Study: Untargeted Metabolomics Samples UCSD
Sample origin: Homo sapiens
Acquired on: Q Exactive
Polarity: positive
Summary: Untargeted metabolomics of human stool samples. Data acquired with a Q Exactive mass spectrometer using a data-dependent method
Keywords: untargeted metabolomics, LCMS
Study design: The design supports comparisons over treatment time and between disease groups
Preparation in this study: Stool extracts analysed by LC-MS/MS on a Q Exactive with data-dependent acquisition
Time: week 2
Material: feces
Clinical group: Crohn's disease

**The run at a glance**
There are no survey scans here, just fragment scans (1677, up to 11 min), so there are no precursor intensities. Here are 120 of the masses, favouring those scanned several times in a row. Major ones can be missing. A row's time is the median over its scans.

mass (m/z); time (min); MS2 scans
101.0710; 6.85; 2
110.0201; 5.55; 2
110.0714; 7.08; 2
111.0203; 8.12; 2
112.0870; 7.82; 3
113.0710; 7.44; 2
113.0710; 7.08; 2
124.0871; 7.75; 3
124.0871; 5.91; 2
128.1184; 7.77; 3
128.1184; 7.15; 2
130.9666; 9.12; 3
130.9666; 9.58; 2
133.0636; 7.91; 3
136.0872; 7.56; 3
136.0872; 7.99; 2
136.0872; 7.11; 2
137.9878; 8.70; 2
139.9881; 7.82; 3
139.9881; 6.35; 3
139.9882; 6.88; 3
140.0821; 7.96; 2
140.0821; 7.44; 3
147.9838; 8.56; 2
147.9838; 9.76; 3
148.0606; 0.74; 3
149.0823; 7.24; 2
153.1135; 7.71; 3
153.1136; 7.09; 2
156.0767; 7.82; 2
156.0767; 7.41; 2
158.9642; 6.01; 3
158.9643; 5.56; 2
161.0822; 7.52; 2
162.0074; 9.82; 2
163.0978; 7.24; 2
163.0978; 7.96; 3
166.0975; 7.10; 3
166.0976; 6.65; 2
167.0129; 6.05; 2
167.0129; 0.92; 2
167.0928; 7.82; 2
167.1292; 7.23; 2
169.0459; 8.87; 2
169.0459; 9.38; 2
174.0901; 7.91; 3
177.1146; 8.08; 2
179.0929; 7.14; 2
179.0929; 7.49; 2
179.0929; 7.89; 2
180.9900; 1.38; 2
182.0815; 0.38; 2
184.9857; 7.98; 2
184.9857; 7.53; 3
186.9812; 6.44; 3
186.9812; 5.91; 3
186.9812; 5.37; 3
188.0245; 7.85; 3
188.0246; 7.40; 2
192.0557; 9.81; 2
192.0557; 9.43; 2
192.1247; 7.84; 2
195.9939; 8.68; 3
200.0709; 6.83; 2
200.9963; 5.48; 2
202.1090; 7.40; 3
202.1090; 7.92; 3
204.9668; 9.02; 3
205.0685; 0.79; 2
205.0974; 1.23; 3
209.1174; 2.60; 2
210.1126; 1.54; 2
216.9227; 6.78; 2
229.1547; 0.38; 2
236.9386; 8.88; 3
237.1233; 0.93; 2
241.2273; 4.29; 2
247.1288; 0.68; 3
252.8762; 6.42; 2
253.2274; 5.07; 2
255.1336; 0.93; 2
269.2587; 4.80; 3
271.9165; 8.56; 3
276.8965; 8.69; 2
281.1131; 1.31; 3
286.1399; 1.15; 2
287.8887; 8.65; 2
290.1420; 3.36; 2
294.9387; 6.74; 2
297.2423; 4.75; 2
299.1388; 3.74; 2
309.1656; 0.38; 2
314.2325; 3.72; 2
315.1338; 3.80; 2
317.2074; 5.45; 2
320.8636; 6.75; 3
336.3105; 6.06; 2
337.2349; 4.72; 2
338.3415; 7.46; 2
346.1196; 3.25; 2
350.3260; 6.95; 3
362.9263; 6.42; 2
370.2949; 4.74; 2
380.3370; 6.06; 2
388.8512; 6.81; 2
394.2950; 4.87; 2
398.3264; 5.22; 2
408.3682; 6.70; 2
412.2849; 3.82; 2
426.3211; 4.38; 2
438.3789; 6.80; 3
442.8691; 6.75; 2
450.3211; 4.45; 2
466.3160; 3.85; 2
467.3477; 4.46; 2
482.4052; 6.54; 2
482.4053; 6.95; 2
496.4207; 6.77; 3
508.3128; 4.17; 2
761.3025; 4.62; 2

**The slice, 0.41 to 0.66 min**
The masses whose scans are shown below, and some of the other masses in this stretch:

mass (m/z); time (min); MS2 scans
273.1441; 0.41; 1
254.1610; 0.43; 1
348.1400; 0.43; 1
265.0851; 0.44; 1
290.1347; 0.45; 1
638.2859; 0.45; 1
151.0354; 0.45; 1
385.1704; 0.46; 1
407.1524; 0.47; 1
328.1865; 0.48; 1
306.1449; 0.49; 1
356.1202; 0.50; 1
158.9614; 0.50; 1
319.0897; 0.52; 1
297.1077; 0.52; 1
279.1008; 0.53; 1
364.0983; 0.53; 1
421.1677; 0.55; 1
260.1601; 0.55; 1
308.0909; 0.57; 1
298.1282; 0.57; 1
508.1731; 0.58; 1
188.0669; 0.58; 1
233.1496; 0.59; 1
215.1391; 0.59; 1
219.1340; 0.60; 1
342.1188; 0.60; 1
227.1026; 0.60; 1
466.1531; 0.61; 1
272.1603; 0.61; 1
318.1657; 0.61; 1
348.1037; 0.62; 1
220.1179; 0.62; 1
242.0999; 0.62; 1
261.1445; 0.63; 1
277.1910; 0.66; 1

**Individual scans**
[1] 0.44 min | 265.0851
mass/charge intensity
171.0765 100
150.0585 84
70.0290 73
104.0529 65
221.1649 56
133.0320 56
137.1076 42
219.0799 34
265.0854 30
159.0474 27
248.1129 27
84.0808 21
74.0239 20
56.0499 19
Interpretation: [M+H]+ of C9H16N2O5S, probably CSCCC(NC(=O)CC(N)C(=O)O)C(=O)O. Confidence 0.76.
Fragment ions: m/z 265.0854 C9H17N2O5S+ (precursor); m/z 219.0799 C8H15N2O3S+ (loss of CH2O2); m/z 171.0765 C7H11N2O3+ (loss of C2H6O2S); m/z 159.0474 C7H11O2S+ (loss of C2H6N2O3); m/z 150.0585 C5H12NO2S+ (loss of C4H5NO3); m/z 137.1076 C8H13N2+ (loss of CH4O5S); m/z 133.0320 C5H9O2S+ (loss of C4H8N2O3); m/z 104.0529 C4H10NS+ (loss of C5H7NO5); m/z 84.0808 C5H10N+ (loss of C4H7NO5S); m/z 74.0239 C2H4NO2+ (loss of C7H13NO3S); m/z 70.0290 C3H4NO+ (loss of C6H13NO4S); m/z 56.0499 C3H6N+
Candidates for C9H16N2O5S [M+H]+, with the chance of each: 76% CSCCC(NC(=O)CC(N)C(=O)O)C(=O)O; 24% something else

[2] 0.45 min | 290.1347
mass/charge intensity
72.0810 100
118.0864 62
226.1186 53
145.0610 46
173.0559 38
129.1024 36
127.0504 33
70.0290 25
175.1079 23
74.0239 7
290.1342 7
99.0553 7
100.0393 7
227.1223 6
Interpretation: C11H20N3O6+; most likely C11H19N3O6 as [M+H]+. No structure assigned. Confidence 1.00.
Fragment ions: m/z 290.1342 C11H20N3O6+ (precursor); m/z 226.1186 C10H16N3O3+ (loss of CH2O2 + H2O); m/z 175.1079 C7H15N2O3+ (loss of C4H5NO3); m/z 173.0559 C6H9N2O4+ (loss of C5H11NO2); m/z 145.0610 C5H9N2O3+ (loss of C6H11NO3); m/z 129.1024 C6H13N2O+ (loss of C5H7NO5); m/z 127.0504 C5H7N2O2+ (loss of C6H13NO4); m/z 118.0864 C5H12NO2+ (loss of C6H8N2O4); m/z 100.0393 C4H6NO2+ (loss of C7H14N2O4); m/z 99.0553 C4H7N2O+ (loss of C7H13NO5); m/z 74.0239 C2H4NO2+; m/z 72.0810 C4H10N+; m/z 70.0290 C3H4NO+
Candidates for C11H19N3O6 [M+H]+, with the chance of each: 14% Asp-Gly-Val, CC(C)C(NC(=O)CNC(=O)C(N)CC(=O)O)C(=O)O; 4% CC(C)C(NC(=O)CNC(=O)CC(N)C(=O)O)C(=O)O (in silico); 82% something else

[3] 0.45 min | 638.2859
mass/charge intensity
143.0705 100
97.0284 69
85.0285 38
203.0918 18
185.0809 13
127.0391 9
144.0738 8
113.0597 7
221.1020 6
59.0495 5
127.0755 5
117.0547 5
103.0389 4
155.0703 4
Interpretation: C24H48NO18+; most likely C24H44O18 as [M+NH4]+. No structure assigned. Confidence 0.89.
Fragment ions: m/z 221.1020 C9H17O6+; m/z 203.0918 C9H15O5+; m/z 185.0809 C9H13O4+; m/z 155.0703 C8H11O3+; m/z 143.0705 C7H11O3+; m/z 127.0755 C7H11O2+; m/z 127.0391 C6H7O3+; m/z 117.0547 C5H9O3+; m/z 113.0597 C6H9O2+; m/z 103.0389 C4H7O3+; m/z 97.0284 C5H5O2+; m/z 85.0285 C4H5O2+; m/z 59.0495 C3H7O+

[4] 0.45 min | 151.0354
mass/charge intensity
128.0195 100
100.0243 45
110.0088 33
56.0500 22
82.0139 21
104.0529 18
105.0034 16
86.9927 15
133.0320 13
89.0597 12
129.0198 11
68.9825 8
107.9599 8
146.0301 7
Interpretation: Probably not a sample metabolite as such: magnesium adduct ion, MgC5H7N2O2+. A better scan would help confirm this. Confidence 0.77.

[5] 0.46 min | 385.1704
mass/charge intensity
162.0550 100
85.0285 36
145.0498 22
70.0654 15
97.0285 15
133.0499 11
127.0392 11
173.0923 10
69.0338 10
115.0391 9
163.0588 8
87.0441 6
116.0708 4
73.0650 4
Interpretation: Low-mass fragments fit 173.0923 C7H13N2O3+, 145.0498 C6H9O4+, 133.0499 C5H9O4+, 127.0392 C6H7O3+, 115.0391 C5H7O3+, 97.0285 C5H5O2+, 87.0441 C4H7O2+, 85.0285 C4H5O2+, 70.0654 C4H8N+, 69.0338 C4H5O+. No formula scored well. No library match.

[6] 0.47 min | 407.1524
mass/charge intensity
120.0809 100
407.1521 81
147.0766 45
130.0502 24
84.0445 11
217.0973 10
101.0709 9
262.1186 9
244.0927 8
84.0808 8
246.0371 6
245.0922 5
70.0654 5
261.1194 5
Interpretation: Low-mass fragments fit 147.0766 C5H11N2O3+, 130.0502 C5H8NO3+, 120.0809 C8H10N+, 101.0709 C4H9N2O+, 84.0808 C5H10N+, 84.0445 C4H6NO+, 70.0654 C4H8N+. No formula scored well. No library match.

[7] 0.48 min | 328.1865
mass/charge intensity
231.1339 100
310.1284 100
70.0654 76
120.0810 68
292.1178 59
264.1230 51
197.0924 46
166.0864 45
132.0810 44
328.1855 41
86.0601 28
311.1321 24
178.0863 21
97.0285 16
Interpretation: C15H26N3O5+; most likely C15H25N3O5 as [M+H]+. No structure assigned. Confidence 0.89.
Fragment ions: m/z 328.1855 C15H26N3O5+ (precursor); m/z 264.1230 C14H18NO4+; m/z 231.1339 C10H19N2O4+ (loss of C5H7NO); m/z 197.0924 C9H13N2O3+ (loss of C6H13NO2); m/z 178.0863 C10H12NO2+ (loss of C5H14N2O3); m/z 166.0864 C9H12NO2+ (loss of C6H14N2O3); m/z 132.0810 C9H10N+ (loss of C6H16N2O5); m/z 120.0810 C8H10N+; m/z 97.0285 C5H5O2+; m/z 86.0601 C4H8NO+; m/z 70.0654 C4H8N+
Candidates for C15H25N3O5 [M+H]+, with the chance of each: 15% CC(C)C(NC(=O)C1CC(O)CN1C(=O)C1CCCN1)C(=O)O (in silico); 85% something else

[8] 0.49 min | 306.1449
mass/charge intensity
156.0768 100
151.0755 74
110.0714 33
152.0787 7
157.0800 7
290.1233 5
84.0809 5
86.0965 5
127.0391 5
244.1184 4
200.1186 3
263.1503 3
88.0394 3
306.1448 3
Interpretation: C15H20N3O4+; most likely C15H19N3O4 as [M+H]+. No structure assigned. Confidence 0.93.
Fragment ions: m/z 306.1448 C15H20N3O4+ (precursor); m/z 156.0768 C6H10N3O2+ (loss of C9H10O2); m/z 151.0755 C9H11O2+ (loss of C6H9N3O2); m/z 127.0391 C6H7O3+ (loss of C9H13N3O); m/z 110.0714 C5H8N3+ (loss of C10H12O4); m/z 86.0965 C5H12N+; m/z 84.0809 C5H10N+
Candidates for C15H19N3O4 [M+H]+, with the chance of each: 16% COc1cc(C(C)NC(Cc2cnc[nH]2)C(=O)O)ccc1O (in silico); 84% something else

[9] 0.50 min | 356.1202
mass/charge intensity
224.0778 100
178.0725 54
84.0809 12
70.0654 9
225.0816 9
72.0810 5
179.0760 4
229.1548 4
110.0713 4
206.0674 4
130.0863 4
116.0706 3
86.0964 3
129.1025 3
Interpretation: C13H18N5O7+; most likely C13H17N5O7 as [M+H]+. No structure assigned. Confidence 0.96. Likely class: Purine nucleosides.
Fragment ions: m/z 224.0778 C8H10N5O3+ (loss of C5H8O4); m/z 178.0725 C7H8N5O+ (loss of C6H10O6); m/z 84.0809 C5H10N+; m/z 72.0810 C4H10N+; m/z 70.0654 C4H8N+
Candidates for C13H17N5O7 [M+H]+, with the chance of each: 39% CC(Nc1nc(O)c2ncn(C3OC(CO)C(O)C3O)c2n1)C(=O)O; 4% CC(C(=O)O)C12N=CN(C3OC(CO)C(O)C3O)C1=NC(=N)NC2=O; 57% something else

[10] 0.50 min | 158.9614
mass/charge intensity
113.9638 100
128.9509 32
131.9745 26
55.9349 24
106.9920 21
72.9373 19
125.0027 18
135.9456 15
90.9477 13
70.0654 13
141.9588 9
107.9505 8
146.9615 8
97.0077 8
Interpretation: Likely salt cluster ion. Confidence 0.80.

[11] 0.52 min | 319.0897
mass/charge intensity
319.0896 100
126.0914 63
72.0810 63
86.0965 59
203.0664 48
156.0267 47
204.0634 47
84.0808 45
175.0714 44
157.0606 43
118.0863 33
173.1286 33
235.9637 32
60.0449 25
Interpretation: Tentatively Aspartyltyrosine, NC(CC(=O)O)C(=O)NC(Cc1ccc(O)cc1)C(=O)O or a related isomer (C13H16N2O6, [M+Na]+). This ion alone may not settle the call. Confidence 0.69.
Fragment ions: m/z 319.0896 C13H16N2NaO6+ (precursor); m/z 204.0634 C9H11NNaO3+ (loss of C4H5NO3); m/z 203.0664 C7H11N2O5+ (loss of C6H5NaO); m/z 175.0714 C6H11N2O4+ (loss of C7H5NaO2); m/z 157.0606 C6H9N2O3+ (loss of C7H7NaO3); m/z 156.0267 C4H7NNaO4+ (loss of C9H9NO2); m/z 126.0914 C7H12NO+ (loss of C6H4NNaO5); m/z 118.0863 C5H12NO2+; m/z 86.0965 C5H12N+; m/z 84.0808 C5H10N+; m/z 72.0810 C4H10N+; m/z 60.0449 C2H6NO+

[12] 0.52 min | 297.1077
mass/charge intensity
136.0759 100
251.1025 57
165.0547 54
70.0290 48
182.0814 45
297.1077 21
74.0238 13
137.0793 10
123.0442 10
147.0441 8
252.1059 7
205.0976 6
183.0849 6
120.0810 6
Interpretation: Appears at about the same time as scan 11, and the two masses fit one molecule, C13H16N2O6, as [M+Na]+ there and [M+H]+ here. Without that clue: Tentatively NC(CC(=O)NC(Cc1ccc(O)cc1)C(=O)O)C(=O)O (C13H16N2O6, [M+H]+). Confidence 0.62.
Fragment ions: m/z 297.1077 C13H17N2O6+ (precursor); m/z 251.1025 C12H15N2O4+ (loss of CH2O2); m/z 205.0976 C11H13N2O2+ (loss of C2H4O4); m/z 182.0814 C9H12NO3+ (loss of C4H5NO3); m/z 165.0547 C9H9O3+ (loss of C4H8N2O3); m/z 147.0441 C9H7O2+ (loss of C4H10N2O4); m/z 136.0759 C8H10NO+ (loss of C5H7NO5); m/z 123.0442 C7H7O2+ (loss of C6H10N2O4); m/z 120.0810 C8H10N+ (loss of C5H7NO6); m/z 74.0238 C2H4NO2+; m/z 70.0290 C3H4NO+
Candidates for C13H16N2O6 [M+H]+, with the chance of each: 62% NC(CC(=O)NC(Cc1ccc(O)cc1)C(=O)O)C(=O)O; 9% Aspartyltyrosine, NC(CC(=O)O)C(=O)NC(Cc1ccc(O)cc1)C(=O)O; 29% something else

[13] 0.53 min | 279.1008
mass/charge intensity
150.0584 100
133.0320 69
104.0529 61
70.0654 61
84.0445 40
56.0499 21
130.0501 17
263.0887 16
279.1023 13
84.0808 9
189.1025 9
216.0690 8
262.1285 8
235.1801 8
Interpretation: Formula C10H18N2O5S, ion [M+H]+. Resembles gamma-Glutamylmethionine (CSCCC(NC(=O)CCC(N)C(=O)O)C(=O)O) but not peak for peak; possibly an isomer.
Fragment ions: m/z 279.1023 C10H19N2O5S+ (precursor); m/z 216.0690 C9H14NO3S+ (loss of CH5NO2); m/z 150.0584 C5H12NO2S+ (loss of C5H7NO3); m/z 133.0320 C5H9O2S+ (loss of C5H10N2O3); m/z 130.0501 C5H8NO3+ (loss of C5H11NO2S); m/z 104.0529 C4H10NS+ (loss of C6H9NO5); m/z 84.0445 C4H6NO+ (loss of C6H13NO4S); m/z 56.0499 C3H6N+

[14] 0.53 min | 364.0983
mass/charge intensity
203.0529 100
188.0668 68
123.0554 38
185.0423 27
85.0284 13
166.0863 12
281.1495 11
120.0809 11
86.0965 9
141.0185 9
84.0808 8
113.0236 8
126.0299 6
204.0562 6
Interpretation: Ion formula probably C12H18N3O10+. Confidence 0.61.
Fragment ions: m/z 203.0529 C6H9N3O5+•; m/z 188.0668 C6H10N3O4+ (loss of C6H8O6); m/z 185.0423 C6H7N3O4+•; m/z 166.0863 C9H12NO2+ (loss of C3H6N2O8); m/z 141.0185 C6H5O4+; m/z 126.0299 C4H4N3O2+; m/z 123.0554 C6H7N2O+; m/z 120.0809 C8H10N+; m/z 113.0236 C5H5O3+; m/z 86.0965 C5H12N+; m/z 85.0284 C4H5O2+; m/z 84.0808 C5H10N+
Candidates for C12H17N3O10 [M+H]+, with the chance of each: 39% O=C(O)C1OC(OCCn2c([N+](=O)[O-])cnc2CO)C(O)C(O)C1O; 4% O=C(O)C1OC(OCc2ncc([N+](=O)[O-])n2CCO)C(O)C(O)C1O (in silico); 57% something else

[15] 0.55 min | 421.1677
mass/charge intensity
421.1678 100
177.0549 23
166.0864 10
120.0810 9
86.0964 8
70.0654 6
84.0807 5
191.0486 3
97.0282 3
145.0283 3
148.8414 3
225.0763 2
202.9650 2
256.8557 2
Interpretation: Low-mass fragments fit 166.0864 C9H12NO2+, 120.0810 C8H10N+, 97.0282 C5H5O2+, 86.0964 C5H12N+, 84.0807 C5H10N+, 70.0654 C4H8N+. No formula scored well. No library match.

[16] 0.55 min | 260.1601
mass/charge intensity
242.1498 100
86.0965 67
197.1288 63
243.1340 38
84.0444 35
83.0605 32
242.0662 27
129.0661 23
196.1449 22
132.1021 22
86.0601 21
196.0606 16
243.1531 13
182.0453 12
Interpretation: C11H22N3O4+; most likely C11H21N3O4 as [M+H]+. No structure assigned. Confidence 0.96. Likely class: Carboxylic acids and derivatives.
Fragment ions: m/z 243.1340 C11H19N2O4+ (loss of NH3); m/z 242.1498 C11H20N3O3+ (loss of H2O); m/z 197.1288 C10H17N2O2+ (loss of CH5NO2); m/z 196.1449 C10H18N3O+ (loss of CH2O2 + H2O); m/z 132.1021 C6H14NO2+ (loss of C5H8N2O2); m/z 129.0661 C5H9N2O2+ (loss of C6H13NO2); m/z 86.0965 C5H12N+ (loss of C6H10N2O4); m/z 86.0601 C4H8NO+ (loss of C7H14N2O3); m/z 84.0444 C4H6NO+ (loss of C7H16N2O3); m/z 83.0605 C4H7N2+ (loss of C7H15NO4)
Candidates for C11H21N3O4 [M+H]+, with the chance of each: 10% Gln-Ile, CCC(C)C(NC(=O)C(N)CCC(N)=O)C(=O)O; 6% Gln-Leu, CC(C)CC(NC(=O)C(N)CCC(N)=O)C(=O)O; 84% something else

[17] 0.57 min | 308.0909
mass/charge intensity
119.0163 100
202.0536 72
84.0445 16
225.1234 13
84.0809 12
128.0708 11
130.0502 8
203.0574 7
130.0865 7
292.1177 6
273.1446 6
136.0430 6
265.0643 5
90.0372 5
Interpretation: C10H18N3O6S+; most likely C10H17N3O6S as [M+H]+. No structure assigned. Confidence 0.91.
Fragment ions: m/z 202.0536 C8H12NO3S+ (loss of C2H6N2O3); m/z 136.0430 C4H10NO2S+ (loss of C6H8N2O4); m/z 130.0865 C6H12NO2+ (loss of C4H6N2O4S); m/z 130.0502 C5H8NO3+ (loss of C5H10N2O3S); m/z 128.0708 C6H10NO2+ (loss of C4H8N2O4S); m/z 119.0163 C4H7O2S+ (loss of C6H11N3O4); m/z 90.0372 C3H8NS+; m/z 84.0809 C5H10N+; m/z 84.0445 C4H6NO+
Candidates for C10H17N3O6S [M+H]+, with the chance of each: 14% CSCC(NC(=O)CCC(NC(N)=O)C(=O)O)C(=O)O (in silico); 86% something else

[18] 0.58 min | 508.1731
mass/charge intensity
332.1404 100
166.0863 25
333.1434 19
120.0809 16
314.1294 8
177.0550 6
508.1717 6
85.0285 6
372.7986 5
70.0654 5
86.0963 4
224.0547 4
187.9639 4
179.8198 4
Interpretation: Losses from the precursor: C6H8O6 to 332.1404. Low-mass fragments fit 120.0809 C8H10N+, 85.0285 C4H5O2+. No formula scored well. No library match.

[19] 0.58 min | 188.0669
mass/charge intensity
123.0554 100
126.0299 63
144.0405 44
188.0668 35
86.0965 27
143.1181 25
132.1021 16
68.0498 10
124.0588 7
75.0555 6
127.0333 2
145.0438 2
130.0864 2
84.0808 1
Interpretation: The ion is C6H10N3O4+.

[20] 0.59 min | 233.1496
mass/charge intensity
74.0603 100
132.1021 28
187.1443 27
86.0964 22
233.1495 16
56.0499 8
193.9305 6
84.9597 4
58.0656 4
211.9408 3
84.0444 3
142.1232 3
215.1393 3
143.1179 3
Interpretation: C10H21N2O4+; most likely C10H20N2O4 as [M+H]+. No structure assigned. Confidence 0.96.
Fragment ions: m/z 233.1495 C10H21N2O4+ (precursor); m/z 187.1443 C9H19N2O2+ (loss of CH2O2); m/z 132.1021 C6H14NO2+ (loss of C4H7NO2); m/z 86.0964 C5H12N+ (loss of C5H9NO4); m/z 74.0603 C3H8NO+ (loss of C7H13NO3); m/z 56.0499 C3H6N+ (loss of C7H15NO4)

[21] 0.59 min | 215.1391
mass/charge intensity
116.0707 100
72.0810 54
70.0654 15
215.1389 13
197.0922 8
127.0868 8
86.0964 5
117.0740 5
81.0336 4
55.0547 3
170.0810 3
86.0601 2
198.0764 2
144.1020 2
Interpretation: Neutral formula C10H18N2O3 ([M+H]+); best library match Valylproline, SMILES CC(C)C(N)C(=O)N1CCCC1C(=O)O. A positional isomer or stereoisomer could give the same spectrum.
Fragment ions: m/z 215.1389 C10H19N2O3+ (precursor); m/z 170.0810 C8H12NO3+ (loss of C2H7N); m/z 116.0707 C5H10NO2+ (loss of C5H9NO); m/z 86.0964 C5H12N+ (loss of C5H7NO3); m/z 72.0810 C4H10N+ valine immonium; m/z 70.0654 C4H8N+ pyrrolinium (proline/pyrrolidine immonium); m/z 55.0547 C4H7+ (loss of C6H12N2O3)

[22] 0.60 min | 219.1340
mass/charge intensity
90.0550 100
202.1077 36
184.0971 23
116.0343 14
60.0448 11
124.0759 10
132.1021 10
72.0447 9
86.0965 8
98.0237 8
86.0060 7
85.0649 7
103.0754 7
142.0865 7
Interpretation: C9H19N2O4+; most likely C9H18N2O4 as [M+H]+. No structure assigned. Confidence 0.96.
Fragment ions: m/z 202.1077 C9H16NO4+ (loss of NH3); m/z 184.0971 C9H14NO3+ (loss of H2O + NH3); m/z 142.0865 C7H12NO2+ (loss of C2H7NO2); m/z 132.1021 C6H14NO2+ (loss of C3H5NO2); m/z 124.0759 C7H10NO+; m/z 116.0343 C4H6NO3+ (loss of C5H13NO); m/z 103.0754 C5H11O2+ (loss of C4H8N2O2); m/z 98.0237 C4H4NO2+; m/z 90.0550 C3H8NO2+ (loss of C6H11NO2); m/z 86.0965 C5H12N+ (loss of C4H7NO4); m/z 85.0649 C5H9O+ (loss of C4H10N2O3); m/z 72.0447 C3H6NO+ (loss of C6H13NO3); m/z 60.0448 C2H6NO+ (loss of C7H13NO3)
Candidates for C9H18N2O4 [M+H]+, with the chance of each: 47% Pantothenamide, CC(C)(CO)C(O)C(=O)NCCC(N)=O; 4% CC(C)(CN)C(O)C(=O)NCCC(=O)O; 49% something else

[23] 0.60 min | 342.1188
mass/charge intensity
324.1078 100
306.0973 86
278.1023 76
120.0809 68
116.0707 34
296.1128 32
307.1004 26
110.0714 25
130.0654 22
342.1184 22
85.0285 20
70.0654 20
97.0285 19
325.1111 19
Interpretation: C15H20NO8+; most likely C15H19NO8 as [M+H]+. No structure assigned. Confidence 0.97.
Fragment ions: m/z 342.1184 C15H20NO8+ (precursor); m/z 324.1078 C15H18NO7+ (loss of H2O); m/z 306.0973 C15H16NO6+ (loss of 2 H2O); m/z 296.1128 C14H18NO6+ (loss of CH2O2); m/z 278.1023 C14H16NO5+ (loss of CH2O2 + H2O); m/z 130.0654 C9H8N+; m/z 120.0809 C8H10N+; m/z 116.0707 C5H10NO2+; m/z 97.0285 C5H5O2+; m/z 85.0285 C4H5O2+; m/z 70.0654 C4H8N+
Candidates for C15H19NO8 [M+H]+, with the chance of each: 15% O=C(O)C(Cc1ccccc1)NC(=O)C1OC(O)C(O)C(O)C1O (in silico); 5% O=C(O)C(Cc1ccccc1)NCC(=O)C(O)C(O)C(O)C(=O)O; 80% something else

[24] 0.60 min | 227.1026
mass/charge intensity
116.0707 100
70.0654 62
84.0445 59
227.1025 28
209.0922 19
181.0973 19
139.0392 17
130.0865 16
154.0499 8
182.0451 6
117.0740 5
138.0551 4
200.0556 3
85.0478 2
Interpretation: [M+H]+, C10H14N2O4, O=C1CCC(C(=O)N2CCCC2C(=O)O)N1, PyroGlu-Pro [level 2] No standard was run, so an isomer is possible.
Fragment ions: m/z 227.1025 C10H15N2O4+ (precursor); m/z 209.0922 C10H13N2O3+ (loss of H2O); m/z 182.0451 C8H8NO4+ (loss of C2H7N); m/z 181.0973 C9H13N2O2+ (loss of CH2O2); m/z 154.0499 C7H8NO3+ (loss of C3H7NO); m/z 139.0392 C7H7O3+ (loss of C3H8N2O); m/z 138.0551 C7H8NO2+ (loss of C3H7NO2); m/z 116.0707 C5H10NO2+ (loss of C5H5NO2); m/z 84.0445 C4H6NO+ (loss of C6H9NO3); m/z 70.0654 C4H8N+ pyrrolinium (proline/pyrrolidine immonium)

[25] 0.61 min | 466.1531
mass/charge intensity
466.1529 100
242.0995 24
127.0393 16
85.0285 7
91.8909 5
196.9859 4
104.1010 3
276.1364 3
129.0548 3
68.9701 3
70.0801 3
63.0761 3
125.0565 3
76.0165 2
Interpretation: Low-mass fragments fit 129.0548 C6H9O3+, 127.0393 C6H7O3+, 85.0285 C4H5O2+. No formula scored well. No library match.

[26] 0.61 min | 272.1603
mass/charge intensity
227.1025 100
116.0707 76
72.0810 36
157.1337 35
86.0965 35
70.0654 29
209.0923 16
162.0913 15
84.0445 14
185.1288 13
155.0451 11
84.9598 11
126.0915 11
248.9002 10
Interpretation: C12H22N3O4+; most likely C12H21N3O4 as [M+H]+. No structure assigned. Confidence 0.84.
Fragment ions: m/z 227.1025 C10H15N2O4+ (loss of C2H7N); m/z 209.0923 C10H13N2O3+; m/z 185.1288 C9H17N2O2+ (loss of C3H5NO2); m/z 162.0913 C10H12NO+; m/z 157.1337 C8H17N2O+ (loss of C4H5NO3); m/z 155.0451 C6H7N2O3+ (loss of C6H15NO); m/z 126.0915 C7H12NO+ (loss of C5H10N2O3); m/z 116.0707 C5H10NO2+ (loss of C7H12N2O2); m/z 86.0965 C5H12N+ (loss of C7H10N2O4); m/z 84.0445 C4H6NO+ (loss of C8H16N2O3); m/z 72.0810 C4H10N+; m/z 70.0654 C4H8N+

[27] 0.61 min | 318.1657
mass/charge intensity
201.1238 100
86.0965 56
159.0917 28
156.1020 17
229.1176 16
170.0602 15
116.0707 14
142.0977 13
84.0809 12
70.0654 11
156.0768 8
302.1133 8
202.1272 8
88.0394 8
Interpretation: C13H24N3O6+; most likely C13H23N3O6 as [M+H]+. No structure assigned. Confidence 0.93. Likely class: Polypeptides.
Fragment ions: m/z 229.1176 C10H17N2O4+ (loss of C3H7NO2); m/z 201.1238 C9H17N2O3+ (loss of C4H7NO3); m/z 170.0602 C11H8NO+; m/z 159.0917 C10H11N2+; m/z 156.1020 C8H14NO2+ (loss of C5H10N2O4); m/z 156.0768 C6H10N3O2+ (loss of C7H14O4); m/z 142.0977 C6H12N3O+ (loss of C7H12O5); m/z 116.0707 C5H10NO2+; m/z 88.0394 C3H6NO2+; m/z 86.0965 C5H12N+; m/z 84.0809 C5H10N+; m/z 70.0654 C4H8N+
Candidates for C13H23N3O6 [M+H]+, with the chance of each: 30% Asp-Ile-Ala, CCC(C)C(NC(=O)C(N)CC(=O)O)C(=O)NC(C)C(=O)O; 4% Ile-Asp-Ala, CCC(C)C(N)C(=O)NC(CC(=O)O)C(=O)NC(C)C(=O)O; 66% something else

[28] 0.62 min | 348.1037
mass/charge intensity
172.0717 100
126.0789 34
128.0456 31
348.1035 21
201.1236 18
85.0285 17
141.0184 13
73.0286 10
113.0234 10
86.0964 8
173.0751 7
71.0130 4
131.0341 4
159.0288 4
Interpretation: Likely Cc1ncc([N+](=O)[O-])n1CCOC1OC(C(=O)O)C(O)C(O)C1O or a close isomer (C12H17N3O9, [M+H]+). Confidence 0.77.
Fragment ions: m/z 348.1035 C12H18N3O9+ (precursor); m/z 201.1236 C9H17N2O3+ (loss of C3HNO6); m/z 172.0717 C6H10N3O3+ (loss of C6H8O6); m/z 141.0184 C6H5O4+; m/z 131.0341 C5H7O4+; m/z 128.0456 C4H6N3O2+; m/z 113.0234 C5H5O3+; m/z 86.0964 C5H12N+; m/z 85.0285 C4H5O2+; m/z 73.0286 C3H5O2+; m/z 71.0130 C3H3O2+

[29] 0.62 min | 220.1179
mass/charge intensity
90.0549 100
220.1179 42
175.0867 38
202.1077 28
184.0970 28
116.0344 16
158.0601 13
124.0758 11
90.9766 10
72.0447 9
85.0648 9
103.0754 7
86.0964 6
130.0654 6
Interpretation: [M+H]+ of C9H17NO5, probably pantothenic acid, CC(C)(CO)C(O)C(=O)NCCC(=O)O. Confidence 0.85.
Fragment ions: m/z 220.1179 C9H18NO5+ (precursor); m/z 202.1077 C9H16NO4+ (loss of H2O); m/z 184.0970 C9H14NO3+ (loss of 2 H2O); m/z 130.0654 C9H8N+; m/z 124.0758 C7H10NO+; m/z 116.0344 C4H6NO3+ (loss of C5H12O2); m/z 103.0754 C5H11O2+ (loss of C4H7NO3); m/z 90.0549 C3H8NO2+ (loss of C6H10O3); m/z 86.0964 C5H12N+ (loss of C4H6O5); m/z 85.0648 C5H9O+ (loss of C4H9NO4); m/z 72.0447 C3H6NO+ (loss of C6H12O4)
Candidates for C9H17NO5 [M+H]+, with the chance of each: 85% pantothenic acid, CC(C)(CO)C(O)C(=O)NCCC(=O)O; 15% something else

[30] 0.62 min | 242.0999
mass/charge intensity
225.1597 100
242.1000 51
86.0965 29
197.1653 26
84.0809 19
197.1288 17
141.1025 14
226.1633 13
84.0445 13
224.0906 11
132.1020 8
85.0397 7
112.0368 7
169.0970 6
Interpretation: Comes out with scan 29, and the two masses fit one molecule, C9H17NO5, as [M+H]+ there and [M+Na]+ here. The ion is then C9H17NNaO5+.

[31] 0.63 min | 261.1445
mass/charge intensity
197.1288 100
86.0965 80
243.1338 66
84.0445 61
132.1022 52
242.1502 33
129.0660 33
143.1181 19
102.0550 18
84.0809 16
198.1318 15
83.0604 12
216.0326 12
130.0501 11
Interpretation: C11H21N2O5+; most likely C11H20N2O5 as [M+H]+. No structure assigned. Confidence 0.95.
Fragment ions: m/z 243.1338 C11H19N2O4+ (loss of H2O); m/z 197.1288 C10H17N2O2+ (loss of CH2O2 + H2O); m/z 143.1181 C7H15N2O+ (loss of C4H6O4); m/z 132.1022 C6H14NO2+ (loss of C5H7NO3); m/z 130.0501 C5H8NO3+ (loss of C6H13NO2); m/z 129.0660 C5H9N2O2+ (loss of C6H12O3); m/z 102.0550 C4H8NO2+ (loss of C7H13NO3); m/z 86.0965 C5H12N+ (loss of C6H9NO5); m/z 84.0809 C5H10N+ (loss of C6H11NO5); m/z 84.0445 C4H6NO+ (loss of C7H15NO4); m/z 83.0604 C4H7N2+ (loss of C7H14O5)
Candidates for C11H20N2O5 [M+H]+, with the chance of each: 43% glutamylisoleucine, CCC(C)C(NC(=O)C(N)CCC(=O)O)C(=O)O; 3% Glu-Leu, CC(C)CC(NC(=O)C(N)CCC(=O)O)C(=O)O; 3% gamma-Glu-Ile, CCC(C)C(NC(=O)CCC(N)C(=O)O)C(=O)O; 51% something else

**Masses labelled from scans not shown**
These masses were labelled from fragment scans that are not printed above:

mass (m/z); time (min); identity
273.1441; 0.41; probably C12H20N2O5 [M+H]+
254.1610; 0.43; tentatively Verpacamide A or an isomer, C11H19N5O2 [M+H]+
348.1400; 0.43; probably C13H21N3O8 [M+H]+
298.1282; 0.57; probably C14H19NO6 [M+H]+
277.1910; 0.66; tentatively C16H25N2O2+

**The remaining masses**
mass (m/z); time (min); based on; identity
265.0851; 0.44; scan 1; likely CSCCC(NC(=O)CC(N)C(=O)O)C(=O)O, C9H16N2O5S [M+H]+
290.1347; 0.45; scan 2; probably C11H19N3O6 [M+H]+
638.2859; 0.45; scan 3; probably C24H44O18 [M+NH4]+
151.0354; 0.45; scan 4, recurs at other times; probably a magnesium adduct ion (perhaps background, or a peak's tail)
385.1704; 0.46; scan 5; not assigned
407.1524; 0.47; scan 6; not assigned
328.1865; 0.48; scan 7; probably C15H25N3O5 [M+H]+
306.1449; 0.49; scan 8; probably C15H19N3O4 [M+H]+
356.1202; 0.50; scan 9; probably C13H17N5O7 [M+H]+
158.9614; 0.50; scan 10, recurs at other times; probably a salt cluster ion (perhaps background, or a peak's tail)
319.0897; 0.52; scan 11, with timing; tentatively Aspartyltyrosine or an isomer, C13H16N2O6 [M+Na]+, though it may just be [M+Na]+ of the molecule that gives 297.1077 (tentatively NC(CC(=O)NC(Cc1ccc(O)cc1)C(=O)O)C(=O)O)
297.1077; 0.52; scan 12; tentatively NC(CC(=O)NC(Cc1ccc(O)cc1)C(=O)O)C(=O)O, C13H16N2O6 [M+H]+
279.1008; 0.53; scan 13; tentatively gamma-Glutamylmethionine or an isomer, C10H18N2O5S [M+H]+
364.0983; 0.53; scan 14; tentatively C12H18N3O10+
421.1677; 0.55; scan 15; not assigned
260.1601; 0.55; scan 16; probably C11H21N3O4 [M+H]+
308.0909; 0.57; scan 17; probably C10H17N3O6S [M+H]+
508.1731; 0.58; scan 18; not assigned
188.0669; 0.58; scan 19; probably C6H10N3O4+
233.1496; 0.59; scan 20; probably C10H20N2O4 [M+H]+
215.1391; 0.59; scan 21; putatively Valylproline, C10H18N2O3 [M+H]+
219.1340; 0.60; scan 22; probably C9H18N2O4 [M+H]+
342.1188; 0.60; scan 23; probably C15H19NO8 [M+H]+
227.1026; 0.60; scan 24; putatively PyroGlu-Pro, C10H14N2O4 [M+H]+
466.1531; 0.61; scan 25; not assigned
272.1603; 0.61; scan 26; probably C12H21N3O4 [M+H]+
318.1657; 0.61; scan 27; probably C13H23N3O6 [M+H]+
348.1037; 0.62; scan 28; likely Cc1ncc([N+](=O)[O-])n1CCOC1OC(C(=O)O)C(O)C(O)C1O or an isomer, C12H17N3O9 [M+H]+
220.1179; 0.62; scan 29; likely pantothenic acid, C9H17NO5 [M+H]+
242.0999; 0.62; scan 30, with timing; probably [M+Na]+ of the molecule that gives 220.1179 (likely pantothenic acid)
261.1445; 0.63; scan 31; probably C11H20N2O5 [M+H]+

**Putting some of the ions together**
- At 0.62 min, 2 masses probably come from one molecule, likely pantothenic acid (C9H17NO5): 220.1179 [M+H]+ and 242.0999 [M+Na]+.